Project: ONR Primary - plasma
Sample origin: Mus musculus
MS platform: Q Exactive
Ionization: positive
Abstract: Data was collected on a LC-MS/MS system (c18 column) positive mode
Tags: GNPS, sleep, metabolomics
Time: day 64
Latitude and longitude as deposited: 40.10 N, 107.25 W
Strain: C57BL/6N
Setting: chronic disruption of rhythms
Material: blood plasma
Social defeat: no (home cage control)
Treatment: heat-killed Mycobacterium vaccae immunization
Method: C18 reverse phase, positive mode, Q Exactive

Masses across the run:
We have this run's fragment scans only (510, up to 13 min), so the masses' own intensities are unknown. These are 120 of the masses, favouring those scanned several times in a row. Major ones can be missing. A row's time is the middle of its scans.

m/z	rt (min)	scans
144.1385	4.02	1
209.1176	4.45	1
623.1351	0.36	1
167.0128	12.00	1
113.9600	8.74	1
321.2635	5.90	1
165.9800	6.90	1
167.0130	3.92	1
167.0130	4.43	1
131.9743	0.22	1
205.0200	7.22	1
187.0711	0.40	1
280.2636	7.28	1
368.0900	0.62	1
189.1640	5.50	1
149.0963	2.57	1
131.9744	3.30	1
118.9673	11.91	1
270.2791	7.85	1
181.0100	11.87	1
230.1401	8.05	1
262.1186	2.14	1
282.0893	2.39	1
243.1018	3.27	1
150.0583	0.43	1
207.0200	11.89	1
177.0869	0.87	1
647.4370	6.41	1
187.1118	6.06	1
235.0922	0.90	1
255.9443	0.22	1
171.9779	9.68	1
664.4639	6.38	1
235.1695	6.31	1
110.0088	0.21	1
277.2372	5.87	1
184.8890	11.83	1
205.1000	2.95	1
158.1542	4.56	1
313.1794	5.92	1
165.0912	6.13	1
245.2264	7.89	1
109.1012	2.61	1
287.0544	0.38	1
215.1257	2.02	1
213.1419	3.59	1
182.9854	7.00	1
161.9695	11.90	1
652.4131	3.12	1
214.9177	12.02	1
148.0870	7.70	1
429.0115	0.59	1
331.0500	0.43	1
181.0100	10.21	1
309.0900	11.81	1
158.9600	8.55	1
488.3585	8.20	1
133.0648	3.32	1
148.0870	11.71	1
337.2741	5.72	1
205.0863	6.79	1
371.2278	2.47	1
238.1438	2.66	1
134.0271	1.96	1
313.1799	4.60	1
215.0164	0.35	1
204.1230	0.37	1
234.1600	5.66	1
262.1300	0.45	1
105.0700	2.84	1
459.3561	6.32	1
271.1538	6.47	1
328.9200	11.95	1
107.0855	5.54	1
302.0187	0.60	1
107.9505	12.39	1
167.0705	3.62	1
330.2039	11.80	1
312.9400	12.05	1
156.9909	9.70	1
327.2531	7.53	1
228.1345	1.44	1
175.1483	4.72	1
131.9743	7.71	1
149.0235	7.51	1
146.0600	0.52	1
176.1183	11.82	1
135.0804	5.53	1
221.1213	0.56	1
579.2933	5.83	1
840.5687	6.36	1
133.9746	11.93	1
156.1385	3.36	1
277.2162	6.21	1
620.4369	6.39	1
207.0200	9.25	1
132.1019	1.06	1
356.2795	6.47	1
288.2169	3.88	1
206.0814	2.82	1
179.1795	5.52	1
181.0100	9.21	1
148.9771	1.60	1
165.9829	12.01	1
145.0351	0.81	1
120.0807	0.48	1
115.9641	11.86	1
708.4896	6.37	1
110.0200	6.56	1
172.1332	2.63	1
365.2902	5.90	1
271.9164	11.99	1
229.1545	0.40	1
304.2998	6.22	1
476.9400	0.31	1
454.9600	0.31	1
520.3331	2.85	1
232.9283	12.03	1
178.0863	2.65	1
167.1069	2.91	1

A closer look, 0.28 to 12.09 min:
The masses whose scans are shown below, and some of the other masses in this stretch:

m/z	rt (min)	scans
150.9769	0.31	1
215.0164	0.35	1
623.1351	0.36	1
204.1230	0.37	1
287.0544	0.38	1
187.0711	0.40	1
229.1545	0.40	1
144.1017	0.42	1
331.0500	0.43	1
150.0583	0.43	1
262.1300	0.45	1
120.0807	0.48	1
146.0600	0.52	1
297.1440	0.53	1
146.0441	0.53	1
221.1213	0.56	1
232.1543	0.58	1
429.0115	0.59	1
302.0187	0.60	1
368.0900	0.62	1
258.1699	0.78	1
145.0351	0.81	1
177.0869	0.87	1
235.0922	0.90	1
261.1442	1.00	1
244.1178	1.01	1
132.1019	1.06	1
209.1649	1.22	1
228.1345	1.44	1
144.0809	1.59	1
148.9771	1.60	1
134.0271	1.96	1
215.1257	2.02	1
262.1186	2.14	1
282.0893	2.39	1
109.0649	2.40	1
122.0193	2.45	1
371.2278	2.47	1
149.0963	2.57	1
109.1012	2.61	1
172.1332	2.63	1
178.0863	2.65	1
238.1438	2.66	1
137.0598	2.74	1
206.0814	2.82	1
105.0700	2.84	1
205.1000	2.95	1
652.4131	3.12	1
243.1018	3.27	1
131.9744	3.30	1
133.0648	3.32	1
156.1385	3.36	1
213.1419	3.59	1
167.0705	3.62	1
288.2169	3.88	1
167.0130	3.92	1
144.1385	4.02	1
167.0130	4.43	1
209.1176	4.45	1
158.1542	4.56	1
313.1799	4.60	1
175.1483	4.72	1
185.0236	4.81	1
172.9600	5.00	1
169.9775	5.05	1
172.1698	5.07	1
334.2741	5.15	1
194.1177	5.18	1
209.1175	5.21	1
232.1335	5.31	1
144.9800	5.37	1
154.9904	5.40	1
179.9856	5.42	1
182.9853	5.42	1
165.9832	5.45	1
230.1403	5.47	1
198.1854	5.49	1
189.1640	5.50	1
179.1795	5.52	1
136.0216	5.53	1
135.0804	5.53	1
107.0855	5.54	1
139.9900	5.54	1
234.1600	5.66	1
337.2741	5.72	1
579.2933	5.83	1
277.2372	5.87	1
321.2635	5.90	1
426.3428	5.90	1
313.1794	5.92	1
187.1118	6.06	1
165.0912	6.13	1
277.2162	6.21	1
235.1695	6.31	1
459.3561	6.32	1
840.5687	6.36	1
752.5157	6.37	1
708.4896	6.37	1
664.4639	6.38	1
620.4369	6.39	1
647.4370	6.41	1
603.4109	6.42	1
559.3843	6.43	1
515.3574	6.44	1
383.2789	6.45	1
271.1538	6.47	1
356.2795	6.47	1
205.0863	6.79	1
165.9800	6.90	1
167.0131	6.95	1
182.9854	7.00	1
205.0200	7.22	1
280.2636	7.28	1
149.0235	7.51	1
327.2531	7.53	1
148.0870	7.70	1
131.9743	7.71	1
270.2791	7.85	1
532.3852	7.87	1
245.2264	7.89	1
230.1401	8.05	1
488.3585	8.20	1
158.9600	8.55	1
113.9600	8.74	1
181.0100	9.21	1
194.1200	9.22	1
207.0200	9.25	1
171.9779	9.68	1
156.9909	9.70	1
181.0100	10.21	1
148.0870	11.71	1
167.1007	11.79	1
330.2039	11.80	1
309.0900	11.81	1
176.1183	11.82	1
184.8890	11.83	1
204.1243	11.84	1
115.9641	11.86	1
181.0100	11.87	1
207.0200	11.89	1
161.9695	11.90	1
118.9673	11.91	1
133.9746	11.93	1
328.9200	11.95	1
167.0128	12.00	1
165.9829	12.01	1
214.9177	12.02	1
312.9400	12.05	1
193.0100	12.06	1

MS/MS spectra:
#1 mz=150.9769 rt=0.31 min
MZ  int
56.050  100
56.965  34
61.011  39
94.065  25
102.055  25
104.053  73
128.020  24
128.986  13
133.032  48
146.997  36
No formula scored well. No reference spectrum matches.

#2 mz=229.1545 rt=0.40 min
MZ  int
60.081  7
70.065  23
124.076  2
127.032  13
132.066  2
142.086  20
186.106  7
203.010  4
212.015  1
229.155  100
Ion formula C11H21N2O3+; adduct and structure open.
Fragment ions: 60.081 C3H10N+; 70.065 C4H8N+; 124.076 C7H10NO+; 132.066 C5H10NO3+ (loss of C6H11N); 142.086 C7H12NO2+ (loss of C4H9NO); 229.155 C11H21N2O3+ (precursor)

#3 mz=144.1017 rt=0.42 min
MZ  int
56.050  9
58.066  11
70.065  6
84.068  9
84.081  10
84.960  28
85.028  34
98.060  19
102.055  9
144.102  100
Ion formula C7H14NO2+; adduct and structure open.
Fragment ions: 56.050 C3H6N+ (loss of C4H8O2); 58.066 C3H8N+ (loss of C4H6O2); 70.065 C4H8N+ (loss of C3H6O2); 84.081 C5H10N+ (loss of C2H4O2); 85.028 C4H5O2+ (loss of C3H9N); 98.060 C5H8NO+ (loss of C2H6O); 102.055 C4H8NO2+ (loss of C3H6); 144.102 C7H14NO2+ (precursor)

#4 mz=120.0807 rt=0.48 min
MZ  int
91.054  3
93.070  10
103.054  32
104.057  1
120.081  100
Ion formula C8H10N+; adduct and structure open.
Fragment ions: 91.054 C7H7+ (loss of CH3N); 93.070 C7H9+ (loss of HCN); 103.054 C8H7+ (loss of NH3); 120.081 C8H10N+ (precursor)

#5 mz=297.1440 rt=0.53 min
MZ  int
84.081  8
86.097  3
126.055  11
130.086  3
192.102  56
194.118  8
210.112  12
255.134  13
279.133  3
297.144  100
C14H21N2O5+; most likely C14H20N2O5 as [M+H]+. No structure assigned.
Candidates for C14H20N2O5 [M+H]+, with the chance of each: CC(=O)NC(CCCCn1cc(O)c(=O)cc1C)C(=O)O (in silico) (10%); CC(=O)NC(CCCCn1ccc(=O)c(O)c1C)C(=O)O (in silico) (5%); CC(=O)NC(CCCCNCC(=O)c1ccco1)C(=O)O (in silico) (3%); something else (82%)
Fragment ions: 84.081 C5H10N+; 86.097 C5H12N+; 126.055 C6H8NO2+; 130.086 C6H12NO2+; 192.102 C11H14NO2+; 194.118 C11H16NO2+; 210.112 C11H16NO3+ (loss of C3H5NO2); 255.134 C12H19N2O4+ (loss of C2H2O); 279.133 C14H19N2O4+ (loss of H2O); 297.144 C14H21N2O5+ (precursor)

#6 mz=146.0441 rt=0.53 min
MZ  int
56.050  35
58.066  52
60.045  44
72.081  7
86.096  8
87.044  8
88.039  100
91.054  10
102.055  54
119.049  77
Tentative composition C5H8NO4+.
Fragment ions: 56.050 C3H6N+ (loss of C2H2O4); 58.066 C3H8N+ (loss of C2O4); 60.045 C2H6NO+ (loss of C3H2O3); 87.044 C4H7O2+ (loss of CHNO2); 88.039 C3H6NO2+ (loss of C2H2O2); 102.055 C4H8NO2+ (loss of CO2)

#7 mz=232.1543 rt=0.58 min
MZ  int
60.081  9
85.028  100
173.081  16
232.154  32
Ion formula C11H22NO4+; adduct and structure open.
Fragment ions: 60.081 C3H10N+; 85.028 C4H5O2+; 173.081 C8H13O4+ (loss of C3H9N); 232.154 C11H22NO4+ (precursor)

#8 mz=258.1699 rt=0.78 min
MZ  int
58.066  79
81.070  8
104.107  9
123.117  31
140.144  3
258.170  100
Ion formula C13H24NO4+; adduct and structure open.
Fragment ions: 58.066 C3H8N+; 81.070 C6H9+; 104.107 C5H14NO+; 123.117 C9H15+; 258.170 C13H24NO4+ (precursor)

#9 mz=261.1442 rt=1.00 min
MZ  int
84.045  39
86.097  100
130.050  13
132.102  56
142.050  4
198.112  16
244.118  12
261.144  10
Level 2: gamma-Glutamylleucine | C11H20N2O5 | [M+H]+ | C(CC(C)C)(N=C(O)CCC(N)C(=O)O)C(=O)O Stereochemistry is not determined.
Fragment ions: 84.045 C4H6NO+; 86.097 C5H12N+; 130.050 C5H8NO3+; 132.102 C6H14NO2+; 142.050 C6H8NO3+; 198.112 C10H16NO3+ (loss of CH5NO2); 244.118 C11H18NO5+ (loss of NH3); 261.144 C11H21N2O5+ (precursor)

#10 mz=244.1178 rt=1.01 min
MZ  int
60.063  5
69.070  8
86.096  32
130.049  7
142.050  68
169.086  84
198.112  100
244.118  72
Appears at about the same time as scan 9, and the two masses fit one molecule, C11H20N2O5, as [M+H]+ there and [M+H-NH3]+ here. That would make the ion C11H18NO5+.
Candidates for C11H17NO5 [M+H]+, with the chance of each: CC(C)CC(C(=O)O)N1CC(C(=O)O)CC1=O (37%); CCC(C)C(C(=O)O)N1CC(C(=O)O)CC1=O (5%); something else (58%)
Fragment ions: 69.070 C5H9+; 86.096 C5H12N+; 142.050 C6H8NO3+; 169.086 C9H13O3+ (loss of C2H5NO2); 198.112 C10H16NO3+ (loss of CH2O2); 244.118 C11H18NO5+ (precursor)

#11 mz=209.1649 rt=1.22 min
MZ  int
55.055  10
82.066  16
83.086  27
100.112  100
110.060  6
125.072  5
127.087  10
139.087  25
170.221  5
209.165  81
Ion formula C12H21N2O+; adduct and structure open.
Fragment ions: 55.055 C4H7+; 82.066 C5H8N+; 83.086 C6H11+; 100.112 C6H14N+; 110.060 C6H8NO+ (loss of C6H13N); 125.072 C6H9N2O+ (loss of C6H12); 127.087 C6H11N2O+ (loss of C6H10); 139.087 C7H11N2O+ (loss of C5H10); 209.165 C12H21N2O+ (precursor)

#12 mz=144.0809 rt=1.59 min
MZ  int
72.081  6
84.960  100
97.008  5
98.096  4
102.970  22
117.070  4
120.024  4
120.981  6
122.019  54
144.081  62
Tentative composition C10H10N+. The call may need more than this one scan. Some main peaks are unassigned, so the spectrum may be mixed.

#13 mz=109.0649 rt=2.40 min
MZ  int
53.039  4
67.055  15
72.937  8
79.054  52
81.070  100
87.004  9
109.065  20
Ion formula C7H9O+; adduct and structure open.
Fragment ions: 67.055 C5H7+ (loss of C2H2O); 79.054 C6H7+ (loss of CH2O); 81.070 C6H9+ (loss of CO); 109.065 C7H9O+ (precursor)

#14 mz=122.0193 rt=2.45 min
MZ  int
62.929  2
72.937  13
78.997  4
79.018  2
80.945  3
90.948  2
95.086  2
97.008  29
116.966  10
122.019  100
No formula scored well. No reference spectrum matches.

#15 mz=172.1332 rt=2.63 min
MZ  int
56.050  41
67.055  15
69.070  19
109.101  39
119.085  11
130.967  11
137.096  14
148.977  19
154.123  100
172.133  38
Level 3: C9H17NO2 | [M+H]+ | gabapentin or isomer | NCC1(CC(=O)O)CCCCC1.
Fragment ions: 67.055 C5H7+; 109.101 C8H13+ (loss of CH5NO2); 119.085 C9H11+ (loss of 2 H2O + NH3); 137.096 C9H13O+ (loss of H2O + NH3); 154.123 C9H16NO+ (loss of H2O); 172.133 C9H18NO2+ (precursor)

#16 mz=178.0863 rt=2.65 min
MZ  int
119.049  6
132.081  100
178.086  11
C10H12NO2+; most likely C10H11NO2 as [M+H]+. No structure assigned.
Candidates for C10H11NO2 [M+H]+, with the chance of each: 1,2,3,4-Tetrahydroisoquinoline-3-carboxylic acid, O=C(O)C1Cc2ccccc2CN1 (12%); O=C(O)C1NCCc2ccccc21 (3%); something else (85%)
Fragment ions: 119.049 C8H7O+ (loss of C2H5NO); 132.081 C9H10N+ (loss of CH2O2); 178.086 C10H12NO2+ (precursor)

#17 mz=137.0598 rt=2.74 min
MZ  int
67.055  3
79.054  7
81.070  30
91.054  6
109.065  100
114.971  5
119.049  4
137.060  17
Ion formula C8H9O2+; adduct and structure open.
Fragment ions: 79.054 C6H7+ (loss of C2H2O2); 81.070 C6H9+ (loss of C2O2); 91.054 C7H7+ (loss of CH2O2); 109.065 C7H9O+ (loss of CO); 137.060 C8H9O2+ (precursor)

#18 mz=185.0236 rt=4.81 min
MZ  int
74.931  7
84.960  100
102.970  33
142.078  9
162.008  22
Likely inorganic or metal-containing ion.

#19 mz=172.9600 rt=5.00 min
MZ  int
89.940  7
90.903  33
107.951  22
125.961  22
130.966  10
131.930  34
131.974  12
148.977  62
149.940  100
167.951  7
Likely inorganic or metal-containing ion.

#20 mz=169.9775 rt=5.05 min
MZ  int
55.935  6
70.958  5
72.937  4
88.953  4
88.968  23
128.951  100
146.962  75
Likely inorganic or metal-containing ion.

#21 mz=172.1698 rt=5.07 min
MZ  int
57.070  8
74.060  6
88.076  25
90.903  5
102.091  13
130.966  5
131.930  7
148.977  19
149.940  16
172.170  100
Ion formula C10H22NO+; adduct and structure open. This scan alone may not settle the call.

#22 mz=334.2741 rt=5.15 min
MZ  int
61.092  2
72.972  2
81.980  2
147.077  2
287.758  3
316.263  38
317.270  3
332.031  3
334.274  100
Ion formula C21H36NO2+; adduct and structure open. This scan alone may not settle the call.
Fragment ions: 316.263 C21H34NO+ (loss of H2O); 334.274 C21H36NO2+ (precursor)

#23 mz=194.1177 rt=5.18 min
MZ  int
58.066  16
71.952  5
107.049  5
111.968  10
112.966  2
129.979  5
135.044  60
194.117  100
Tentatively (4-carboxyphenyl)methyl-trimethylazanium, C[N+](C)(C)Cc1ccc(C(=O)O)cc1 (C11H16NO2, [M]+).
Candidates for C11H16NO2 [M]+, with the chance of each: (4-carboxyphenyl)methyl-trimethylazanium, C[N+](C)(C)Cc1ccc(C(=O)O)cc1 (58%); (3-carboxyphenyl)methyl-trimethylazanium, C[N+](C)(C)Cc1cccc(C(=O)O)c1 (6%); something else (36%)
Fragment ions: 58.066 C3H8N+; 107.049 C7H7O+ (loss of C4H9NO); 135.044 C8H7O2+ (loss of C3H9N); 194.117 C11H16NO2+ (precursor)

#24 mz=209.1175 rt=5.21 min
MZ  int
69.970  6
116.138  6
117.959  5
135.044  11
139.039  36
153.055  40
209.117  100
C12H17O3+; most likely C12H16O3 as [M+H]+. No structure assigned.
Fragment ions: 135.044 C8H7O2+ (loss of C4H10O); 139.039 C7H7O3+ (loss of C5H10); 153.055 C8H9O3+ (loss of C4H8); 209.117 C12H17O3+ (precursor)

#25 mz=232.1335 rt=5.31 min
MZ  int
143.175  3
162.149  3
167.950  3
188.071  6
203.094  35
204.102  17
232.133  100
[M+H]+ of C14H17NO2, probably 7-Diethylamino-4-methylcoumarin, CCN(CC)c1ccc2c(C)cc(=O)oc2c1.
Candidates for C14H17NO2 [M+H]+, with the chance of each: 7-Diethylamino-4-methylcoumarin, CCN(CC)c1ccc2c(C)cc(=O)oc2c1 (85%); something else (15%)
Fragment ions: 188.071 C11H10NO2+ (loss of C3H8); 203.094 C12H13NO2+•; 204.102 C12H14NO2+ (loss of C2H4); 232.133 C14H18NO2+ (precursor)

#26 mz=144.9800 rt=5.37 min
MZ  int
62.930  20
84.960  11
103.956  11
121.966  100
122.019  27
Likely inorganic or metal-containing ion.

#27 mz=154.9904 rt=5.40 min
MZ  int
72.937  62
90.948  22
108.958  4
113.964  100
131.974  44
Likely inorganic or metal-containing ion.

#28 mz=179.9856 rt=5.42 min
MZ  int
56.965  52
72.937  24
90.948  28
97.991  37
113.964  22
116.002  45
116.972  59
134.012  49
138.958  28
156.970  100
Likely inorganic or metal-containing ion.

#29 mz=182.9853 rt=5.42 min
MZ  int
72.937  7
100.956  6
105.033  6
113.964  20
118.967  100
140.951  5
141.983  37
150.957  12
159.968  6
Likely inorganic or metal-containing ion.

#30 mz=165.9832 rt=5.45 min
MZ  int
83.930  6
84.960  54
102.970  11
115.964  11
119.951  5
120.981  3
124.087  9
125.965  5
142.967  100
Likely inorganic or metal-containing ion.

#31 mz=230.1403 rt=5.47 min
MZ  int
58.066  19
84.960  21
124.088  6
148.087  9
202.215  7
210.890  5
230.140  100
Small ions: 148.087 C8H10N3+, 58.066 C3H8N+. No formula scored well. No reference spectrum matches.

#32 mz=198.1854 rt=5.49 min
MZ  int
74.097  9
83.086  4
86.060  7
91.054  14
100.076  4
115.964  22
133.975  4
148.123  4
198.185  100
Tentative composition C12H24NO+.
Fragment ions: 74.097 C4H12N+; 83.086 C6H11+; 86.060 C4H8NO+; 91.054 C7H7+; 100.076 C5H10NO+ (loss of C7H14); 198.185 C12H24NO+ (precursor)

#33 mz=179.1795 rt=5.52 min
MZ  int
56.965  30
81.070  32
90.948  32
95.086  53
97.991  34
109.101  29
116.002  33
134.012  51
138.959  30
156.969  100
Ion formula C13H23+; adduct and structure open. This scan alone may not settle the call. Some main peaks are unassigned, so the spectrum may be mixed.

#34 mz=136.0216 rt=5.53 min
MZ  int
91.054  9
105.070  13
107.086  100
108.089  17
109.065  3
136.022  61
No formula scored well. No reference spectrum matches.

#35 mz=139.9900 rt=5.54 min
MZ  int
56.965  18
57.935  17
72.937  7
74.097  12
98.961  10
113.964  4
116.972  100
Likely inorganic or metal-containing ion.

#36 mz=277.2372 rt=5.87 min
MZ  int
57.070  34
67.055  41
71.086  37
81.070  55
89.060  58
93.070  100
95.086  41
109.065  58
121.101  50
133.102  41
C15H33O4+; most likely C15H32O4 as [M+H]+. No structure assigned.
Fragment ions: 57.070 C4H9+; 67.055 C5H7+; 71.086 C5H11+; 81.070 C6H9+; 93.070 C7H9+; 95.086 C7H11+; 109.065 C7H9O+; 121.101 C9H13+; 133.102 C10H13+

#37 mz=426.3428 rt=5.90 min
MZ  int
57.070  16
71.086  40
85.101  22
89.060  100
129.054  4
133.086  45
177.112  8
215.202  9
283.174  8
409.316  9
Tentatively CCCCCCCCCOCCOCCOCCOCCOCCOCCO or a related isomer (C21H44O7, [M+NH4]+).
Candidates for C21H44O7 [M+NH4]+, with the chance of each: CCCCCCCCCOCCOCCOCCOCCOCCOCCO (37%); CC(C)CCCCCCOCCOCCOCCOCCOCCOCCO (in silico) (4%); something else (59%)
Fragment ions: 57.070 C4H9+; 71.086 C5H11+; 85.101 C6H13+; 89.060 C4H9O2+; 129.054 C6H9O3+; 133.086 C6H13O3+; 177.112 C8H17O4+; 283.174 C12H27O7+; 409.316 C21H45O7+ (loss of NH3)

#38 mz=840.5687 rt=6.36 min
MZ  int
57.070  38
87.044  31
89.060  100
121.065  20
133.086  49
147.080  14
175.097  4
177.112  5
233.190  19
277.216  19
[M+NH4]+ of C42H78O15, probably Triton X-100.14, CC(C)(C)CC(C)(C)c1ccc(OCCOCCOCCOCCOCCOCCOCCOCCOCCOCCOCCOCCOCCOCCO)cc1. Class: Benzene and substituted derivatives.
Candidates for C42H78O15 [M+NH4]+, with the chance of each: Triton X-100.14, CC(C)(C)CC(C)(C)c1ccc(OCCOCCOCCOCCOCCOCCOCCOCCOCCOCCOCCOCCOCCOCCO)cc1 (76%); CCCCCCCCc1ccc(OCCOCCOCCOCCOCCOCCOCCOCCOCCOCCOCCOCCOCCOCCO)cc1 (3%); something else (21%)
Fragment ions: 57.070 C4H9+ (*C(C)(C)C); 87.044 C4H7O2+; 89.060 C4H9O2+ (*CCOCCO); 121.065 C8H9O+; 133.086 C6H13O3+ (*CCOCCOCCO); 147.080 C10H11O+; 175.097 C8H15O4+; 177.112 C8H17O4+ (*CCOCCOCCOCCO); 233.190 C16H25O+ (*CCOc1ccc(C(C)(C)CC(C)(C)C)cc1); 277.216 C18H29O2+ (*CCOCCOc1ccc(C(C)(C)CC(C)(C)C)cc1)

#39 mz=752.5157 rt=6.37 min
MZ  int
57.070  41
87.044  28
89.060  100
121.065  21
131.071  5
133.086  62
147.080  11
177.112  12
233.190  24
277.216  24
[M+NH4]+ of C38H70O13, probably CC(C)(C)CC(C)(C)c1ccc(OCCOCCOCCOCCOCCOCCOCCOCCOCCOCCOCCOCCO)cc1.
Candidates for C38H70O13 [M+NH4]+, with the chance of each: CC(C)(C)CC(C)(C)c1ccc(OCCOCCOCCOCCOCCOCCOCCOCCOCCOCCOCCOCCO)cc1 (75%); CCCCCCCCc1ccc(OCCOCCOCCOCCOCCOCCOCCOCCOCCOCCOCCOCCO)cc1 (4%); something else (21%)
Fragment ions: 57.070 C4H9+ (*C(C)(C)C); 87.044 C4H7O2+; 89.060 C4H9O2+ (*CCOCCO); 121.065 C8H9O+; 131.071 C6H11O3+; 133.086 C6H13O3+ (*CCOCCOCCO); 147.080 C10H11O+; 177.112 C8H17O4+ (*CCOCCOCCOCCO); 233.190 C16H25O+ (*CCOc1ccc(C(C)(C)CC(C)(C)C)cc1); 277.216 C18H29O2+ (*CCOCCOc1ccc(C(C)(C)CC(C)(C)C)cc1)

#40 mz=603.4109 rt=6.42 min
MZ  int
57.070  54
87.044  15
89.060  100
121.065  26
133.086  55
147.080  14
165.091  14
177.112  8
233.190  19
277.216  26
Tentatively Igepal CA, CC(C)(C)CC(C)(C)c1ccc(OCCOCCOCCOCCOCCOCCOCCOCCOCCO)cc1 (C32H58O10, [M+H]+).
Candidates for C32H58O10 [M+H]+, with the chance of each: Igepal CA, CC(C)(C)CC(C)(C)c1ccc(OCCOCCOCCOCCOCCOCCOCCOCCOCCO)cc1 (56%); something else (44%)
Fragment ions: 57.070 C4H9+; 87.044 C4H7O2+; 89.060 C4H9O2+; 121.065 C8H9O+; 133.086 C6H13O3+; 147.080 C10H11O+; 165.091 C10H13O2+; 177.112 C8H17O4+; 233.190 C16H25O+; 277.216 C18H29O2+

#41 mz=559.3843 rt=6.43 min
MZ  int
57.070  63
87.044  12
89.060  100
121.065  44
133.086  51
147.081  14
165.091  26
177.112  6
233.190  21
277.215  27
[M+H]+ of C30H54O9, probably Anapoe-X-114, CC(C)(C)CC(C)(C)c1ccc(OCCOCCOCCOCCOCCOCCOCCOCCO)cc1.
Candidates for C30H54O9 [M+H]+, with the chance of each: Anapoe-X-114, CC(C)(C)CC(C)(C)c1ccc(OCCOCCOCCOCCOCCOCCOCCOCCO)cc1 (70%); something else (30%)
Fragment ions: 57.070 C4H9+ (*C(C)(C)C); 87.044 C4H7O2+; 89.060 C4H9O2+ (*CCOCCO); 121.065 C8H9O+; 133.086 C6H13O3+ (*CCOCCOCCO); 147.081 C10H11O+; 165.091 C10H13O2+; 177.112 C8H17O4+ (*CCOCCOCCOCCO); 233.190 C16H25O+ (*CCOc1ccc(C(C)(C)CC(C)(C)C)cc1); 277.215 C18H29O2+ (*CCOCCOc1ccc(C(C)(C)CC(C)(C)C)cc1)

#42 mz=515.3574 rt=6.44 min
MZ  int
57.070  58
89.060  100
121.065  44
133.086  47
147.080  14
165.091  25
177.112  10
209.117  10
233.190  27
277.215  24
[M+H]+ of C28H50O8, probably CC(C)(C)CC(C)(C)c1ccc(OCCOCCOCCOCCOCCOCCOCCO)cc1.
Candidates for C28H50O8 [M+H]+, with the chance of each: CC(C)(C)CC(C)(C)c1ccc(OCCOCCOCCOCCOCCOCCOCCO)cc1 (72%); something else (28%)
Fragment ions: 57.070 C4H9+ (*C(C)(C)C); 121.065 C8H9O+; 147.080 C10H11O+; 165.091 C10H13O2+; 209.117 C12H17O3+; 233.190 C16H25O+ (*CCOc1ccc(C(C)(C)CC(C)(C)C)cc1); 277.215 C18H29O2+ (*CCOCCOc1ccc(C(C)(C)CC(C)(C)C)cc1)

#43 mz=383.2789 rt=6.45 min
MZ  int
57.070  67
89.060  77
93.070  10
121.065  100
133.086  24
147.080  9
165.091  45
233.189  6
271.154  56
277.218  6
[M+H]+ of C22H38O5, probably Triton X-45(n=4), CC(C)(C)CC(C)(C)c1ccc(OCCOCCOCCOCCO)cc1.
Candidates for C22H38O5 [M+H]+, with the chance of each: Triton X-45(n=4), CC(C)(C)CC(C)(C)c1ccc(OCCOCCOCCOCCO)cc1 (77%); something else (23%)
Fragment ions: 57.070 C4H9+ (*C(C)(C)C); 93.070 C7H9+; 121.065 C8H9O+; 147.080 C10H11O+; 165.091 C10H13O2+; 233.189 C16H25O+ (*CCOc1ccc(C(C)(C)CC(C)(C)C)cc1); 271.154 C14H23O5+ (*c1ccc(OCCOCCOCCOCCO)cc1)

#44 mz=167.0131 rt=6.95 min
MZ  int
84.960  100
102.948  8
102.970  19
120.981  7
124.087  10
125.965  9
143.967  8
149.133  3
Likely inorganic or metal-containing ion.

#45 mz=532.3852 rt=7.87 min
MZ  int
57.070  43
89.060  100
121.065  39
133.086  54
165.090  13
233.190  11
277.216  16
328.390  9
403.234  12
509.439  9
[M+NH4]+ of C28H50O8, probably CC(C)(C)CC(C)(C)c1ccc(OCCOCCOCCOCCOCCOCCOCCO)cc1. Class: Benzene and substituted derivatives.
Candidates for C28H50O8 [M+NH4]+, with the chance of each: CC(C)(C)CC(C)(C)c1ccc(OCCOCCOCCOCCOCCOCCOCCO)cc1 (76%); something else (24%)
Fragment ions: 57.070 C4H9+ (*C(C)(C)C); 121.065 C8H9O+; 165.090 C10H13O2+; 233.190 C16H25O+ (*CCOc1ccc(C(C)(C)CC(C)(C)C)cc1); 277.216 C18H29O2+ (*CCOCCOc1ccc(C(C)(C)CC(C)(C)C)cc1)

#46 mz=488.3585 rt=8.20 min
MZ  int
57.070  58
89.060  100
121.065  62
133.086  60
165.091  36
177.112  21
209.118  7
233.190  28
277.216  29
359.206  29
[M+NH4]+ of C26H46O7, probably CC(C)(C)CC(C)(C)c1ccc(OCCOCCOCCOCCOCCOCCO)cc1.
Candidates for C26H46O7 [M+NH4]+, with the chance of each: CC(C)(C)CC(C)(C)c1ccc(OCCOCCOCCOCCOCCOCCO)cc1 (76%); something else (24%)
Fragment ions: 57.070 C4H9+ (*C(C)(C)C); 121.065 C8H9O+; 165.091 C10H13O2+; 209.118 C12H17O3+; 233.190 C16H25O+ (*CCOc1ccc(C(C)(C)CC(C)(C)C)cc1); 359.206 C18H31O7+ (*c1ccc(OCCOCCOCCOCCOCCOCCO)cc1)

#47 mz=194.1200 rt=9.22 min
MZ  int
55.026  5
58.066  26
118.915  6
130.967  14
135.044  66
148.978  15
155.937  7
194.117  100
C11H16NO2+; most likely C11H15NO2 as [M+H]+. No structure assigned.
Candidates for C11H15NO2 [M+H]+, with the chance of each: Butyl 4-aminobenzoate, CCCCOC(=O)c1ccc(N)cc1 (17%); pentyl pyridine-4-carboxylate, CCCCCOC(=O)c1ccncc1 (4%); something else (79%)
Fragment ions: 58.066 C3H8N+; 135.044 C8H7O2+ (loss of C3H9N); 194.117 C11H16NO2+ (precursor)

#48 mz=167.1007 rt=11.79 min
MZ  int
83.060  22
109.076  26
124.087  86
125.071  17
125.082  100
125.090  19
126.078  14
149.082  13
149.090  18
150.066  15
Tentative composition C8H12N3O+. What was isolated is the M+1 isotope of that ion.

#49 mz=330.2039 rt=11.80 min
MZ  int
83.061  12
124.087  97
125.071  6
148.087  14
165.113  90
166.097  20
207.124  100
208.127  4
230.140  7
Tentative composition C16H24N7O+. Another ion of the same compound would help confirm this.
Fragment ions: 83.061 C4H7N2+; 124.087 C6H10N3+; 125.071 C6H9N2O+; 148.087 C8H10N3+; 165.113 C8H13N4+; 166.097 C8H12N3O+; 207.124 C10H15N4O+; 230.140 C12H16N5+

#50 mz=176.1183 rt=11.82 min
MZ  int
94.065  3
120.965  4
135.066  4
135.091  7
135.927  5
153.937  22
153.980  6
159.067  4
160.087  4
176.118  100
Ion formula C10H14N3+; adduct and structure open. This scan alone may not settle the call.

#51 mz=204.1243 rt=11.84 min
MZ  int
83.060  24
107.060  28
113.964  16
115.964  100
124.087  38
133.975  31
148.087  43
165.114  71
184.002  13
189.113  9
Small ions: 148.087 C8H10N3+, 124.087 C6H10N3+, 107.060 C6H7N2+, 83.060 C4H7N2+. No formula scored well. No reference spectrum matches.

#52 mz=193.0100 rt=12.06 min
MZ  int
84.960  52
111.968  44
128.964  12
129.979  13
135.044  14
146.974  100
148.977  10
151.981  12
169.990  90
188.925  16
Likely inorganic or metal-containing ion.

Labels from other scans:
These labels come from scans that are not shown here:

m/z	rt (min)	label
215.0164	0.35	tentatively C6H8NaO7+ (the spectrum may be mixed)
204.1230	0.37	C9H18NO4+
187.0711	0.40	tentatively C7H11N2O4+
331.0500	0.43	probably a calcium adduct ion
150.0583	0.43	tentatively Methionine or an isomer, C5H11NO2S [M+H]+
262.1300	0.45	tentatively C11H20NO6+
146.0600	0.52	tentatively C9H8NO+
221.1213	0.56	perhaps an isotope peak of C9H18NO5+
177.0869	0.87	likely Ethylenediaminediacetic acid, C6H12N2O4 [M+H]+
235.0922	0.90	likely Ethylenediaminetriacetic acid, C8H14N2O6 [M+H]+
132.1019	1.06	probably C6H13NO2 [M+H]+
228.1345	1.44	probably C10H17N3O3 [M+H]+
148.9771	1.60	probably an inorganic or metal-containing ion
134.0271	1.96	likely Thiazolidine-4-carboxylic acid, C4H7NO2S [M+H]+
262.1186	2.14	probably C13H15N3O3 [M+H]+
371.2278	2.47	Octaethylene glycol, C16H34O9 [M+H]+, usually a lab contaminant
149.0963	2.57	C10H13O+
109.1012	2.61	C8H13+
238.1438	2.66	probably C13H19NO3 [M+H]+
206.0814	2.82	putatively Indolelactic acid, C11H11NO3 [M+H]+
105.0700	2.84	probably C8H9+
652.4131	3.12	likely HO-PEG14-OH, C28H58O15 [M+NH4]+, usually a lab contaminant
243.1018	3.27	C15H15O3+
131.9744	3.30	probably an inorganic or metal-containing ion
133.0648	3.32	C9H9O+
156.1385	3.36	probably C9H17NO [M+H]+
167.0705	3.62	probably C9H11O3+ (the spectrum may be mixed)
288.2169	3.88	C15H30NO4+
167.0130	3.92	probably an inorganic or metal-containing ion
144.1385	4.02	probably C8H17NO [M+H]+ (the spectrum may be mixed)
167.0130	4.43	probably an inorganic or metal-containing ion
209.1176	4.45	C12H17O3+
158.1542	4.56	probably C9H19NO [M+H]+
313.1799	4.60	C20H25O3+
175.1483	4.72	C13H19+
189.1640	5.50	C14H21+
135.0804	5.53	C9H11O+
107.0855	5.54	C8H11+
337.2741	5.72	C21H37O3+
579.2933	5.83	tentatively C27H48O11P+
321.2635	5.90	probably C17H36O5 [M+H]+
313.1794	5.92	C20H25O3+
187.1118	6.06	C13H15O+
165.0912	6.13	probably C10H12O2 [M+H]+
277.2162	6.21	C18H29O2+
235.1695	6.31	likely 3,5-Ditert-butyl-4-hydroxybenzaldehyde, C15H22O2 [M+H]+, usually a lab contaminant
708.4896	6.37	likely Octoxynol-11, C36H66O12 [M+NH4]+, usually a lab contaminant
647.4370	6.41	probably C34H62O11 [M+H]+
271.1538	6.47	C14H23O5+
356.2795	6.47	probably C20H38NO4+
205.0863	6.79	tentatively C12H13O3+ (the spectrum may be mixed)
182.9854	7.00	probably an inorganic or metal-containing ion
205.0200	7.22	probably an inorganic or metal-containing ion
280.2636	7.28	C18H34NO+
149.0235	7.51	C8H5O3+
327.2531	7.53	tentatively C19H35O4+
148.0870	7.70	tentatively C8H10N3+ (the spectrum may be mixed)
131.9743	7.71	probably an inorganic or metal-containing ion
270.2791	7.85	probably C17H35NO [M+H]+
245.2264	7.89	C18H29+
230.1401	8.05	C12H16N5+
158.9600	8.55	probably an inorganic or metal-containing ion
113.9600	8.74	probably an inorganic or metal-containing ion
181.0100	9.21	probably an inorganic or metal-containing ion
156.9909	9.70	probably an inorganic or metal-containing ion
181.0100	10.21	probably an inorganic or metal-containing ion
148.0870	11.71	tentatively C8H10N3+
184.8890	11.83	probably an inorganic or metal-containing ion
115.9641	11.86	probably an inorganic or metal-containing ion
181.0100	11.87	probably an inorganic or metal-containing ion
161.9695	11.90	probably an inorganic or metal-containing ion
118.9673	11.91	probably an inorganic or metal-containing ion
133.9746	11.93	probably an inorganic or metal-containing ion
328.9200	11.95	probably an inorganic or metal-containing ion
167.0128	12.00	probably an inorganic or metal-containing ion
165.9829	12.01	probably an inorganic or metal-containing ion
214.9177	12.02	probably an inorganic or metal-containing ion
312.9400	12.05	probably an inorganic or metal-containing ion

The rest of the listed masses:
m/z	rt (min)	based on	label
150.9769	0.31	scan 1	unlabelled
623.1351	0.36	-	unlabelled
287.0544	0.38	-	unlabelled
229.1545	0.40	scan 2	C11H21N2O3+
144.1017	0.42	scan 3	C7H14NO2+
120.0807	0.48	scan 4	C8H10N+
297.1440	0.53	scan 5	probably C14H20N2O5 [M+H]+
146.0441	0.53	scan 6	tentatively C5H8NO4+
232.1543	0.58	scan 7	C11H22NO4+
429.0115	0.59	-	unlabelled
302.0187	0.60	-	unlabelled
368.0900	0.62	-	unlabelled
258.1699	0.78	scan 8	C13H24NO4+
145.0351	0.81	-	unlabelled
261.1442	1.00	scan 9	putatively gamma-Glutamylleucine or an isomer, C11H20N2O5 [M+H]+
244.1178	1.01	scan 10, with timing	probably [M+H-NH3]+ of the molecule that gives 261.1442 (putatively gamma-Glutamylleucine or an isomer)
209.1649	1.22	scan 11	C12H21N2O+
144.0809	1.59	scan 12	tentatively C10H10N+ (the spectrum may be mixed)
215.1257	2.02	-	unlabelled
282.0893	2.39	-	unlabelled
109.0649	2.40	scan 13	C7H9O+
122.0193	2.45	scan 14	unlabelled
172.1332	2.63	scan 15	tentatively gabapentin or an isomer, C9H17NO2 [M+H]+
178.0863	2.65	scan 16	probably C10H11NO2 [M+H]+
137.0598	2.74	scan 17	C8H9O2+
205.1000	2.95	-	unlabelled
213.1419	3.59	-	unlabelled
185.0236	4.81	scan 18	probably an inorganic or metal-containing ion
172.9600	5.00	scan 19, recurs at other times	probably an inorganic or metal-containing ion (perhaps background, or a peak's tail)
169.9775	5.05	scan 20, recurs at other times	probably an inorganic or metal-containing ion (perhaps background, or a peak's tail)
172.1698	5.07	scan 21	probably C10H22NO+
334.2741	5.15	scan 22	probably C21H36NO2+
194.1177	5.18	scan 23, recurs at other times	tentatively (4-carboxyphenyl)methyl-trimethylazanium, C11H16NO2 [M]+, usually a lab contaminant (perhaps background, or a peak's tail)
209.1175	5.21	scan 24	probably C12H16O3 [M+H]+
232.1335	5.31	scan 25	likely 7-Diethylamino-4-methylcoumarin, C14H17NO2 [M+H]+, usually a lab contaminant
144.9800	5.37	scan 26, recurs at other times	probably an inorganic or metal-containing ion (perhaps background, or a peak's tail)
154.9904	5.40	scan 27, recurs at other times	probably an inorganic or metal-containing ion (perhaps background, or a peak's tail)
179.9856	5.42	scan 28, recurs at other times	probably an inorganic or metal-containing ion (perhaps background, or a peak's tail)
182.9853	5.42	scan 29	probably an inorganic or metal-containing ion
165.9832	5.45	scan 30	probably an inorganic or metal-containing ion
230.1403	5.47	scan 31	unlabelled
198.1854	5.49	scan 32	tentatively C12H24NO+
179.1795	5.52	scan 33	probably C13H23+ (the spectrum may be mixed)
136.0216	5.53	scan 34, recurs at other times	unlabelled (perhaps background, or a peak's tail)
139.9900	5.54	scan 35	probably an inorganic or metal-containing ion
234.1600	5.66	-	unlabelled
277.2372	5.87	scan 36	probably C15H32O4 [M+H]+
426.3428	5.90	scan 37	tentatively CCCCCCCCCOCCOCCOCCOCCOCCOCCO or an isomer, C21H44O7 [M+NH4]+, usually a lab contaminant
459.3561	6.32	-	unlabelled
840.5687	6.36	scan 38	likely Triton X-100.14, C42H78O15 [M+NH4]+, usually a lab contaminant
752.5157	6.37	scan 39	likely CC(C)(C)CC(C)(C)c1ccc(OCCOCCOCCOCCOCCOCCOCCOCCOCCOCCOCCOCCO)cc1, C38H70O13 [M+NH4]+, usually a lab contaminant
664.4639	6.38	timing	probably [M+NH4]+ of the molecule that gives 647.4370 (C34H62O11)
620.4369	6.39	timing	probably [M+NH4]+ of the molecule that gives 603.4109 (tentatively Igepal CA), usually a lab contaminant
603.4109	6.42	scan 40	tentatively Igepal CA, C32H58O10 [M+H]+, usually a lab contaminant
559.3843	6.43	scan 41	likely Anapoe-X-114, C30H54O9 [M+H]+, usually a lab contaminant
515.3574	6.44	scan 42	likely CC(C)(C)CC(C)(C)c1ccc(OCCOCCOCCOCCOCCOCCOCCO)cc1, C28H50O8 [M+H]+, usually a lab contaminant
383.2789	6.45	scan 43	likely Triton X-45(n=4), C22H38O5 [M+H]+, usually a lab contaminant
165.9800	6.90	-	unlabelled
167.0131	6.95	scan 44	probably an inorganic or metal-containing ion
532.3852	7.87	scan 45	likely CC(C)(C)CC(C)(C)c1ccc(OCCOCCOCCOCCOCCOCCOCCO)cc1, C28H50O8 [M+NH4]+, usually a lab contaminant
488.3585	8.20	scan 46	likely CC(C)(C)CC(C)(C)c1ccc(OCCOCCOCCOCCOCCOCCO)cc1, C26H46O7 [M+NH4]+, usually a lab contaminant
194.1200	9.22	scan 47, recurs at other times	probably C11H15NO2 [M+H]+ (perhaps background, or a peak's tail)
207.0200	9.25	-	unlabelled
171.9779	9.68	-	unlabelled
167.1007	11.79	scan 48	perhaps an isotope peak of C8H12N3O+
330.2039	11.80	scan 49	tentatively C16H24N7O+
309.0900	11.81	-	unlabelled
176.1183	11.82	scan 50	probably C10H14N3+
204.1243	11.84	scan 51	unlabelled
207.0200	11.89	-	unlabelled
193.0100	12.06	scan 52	probably an inorganic or metal-containing ion

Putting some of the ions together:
- At 1.00 min, 2 masses probably come from one molecule, putatively gamma-Glutamylleucine or an isomer (C11H20N2O5): 261.1442 [M+H]+ and 244.1178 [M+H-NH3]+.
- At 6.41 min, 2 masses probably come from one molecule, C34H62O11: 647.4370 [M+H]+ and 664.4639 [M+NH4]+.
- At 6.42 min, 2 masses probably come from one molecule, tentatively Igepal CA (C32H58O10), usually a lab contaminant: 603.4109 [M+H]+ and 620.4369 [M+NH4]+.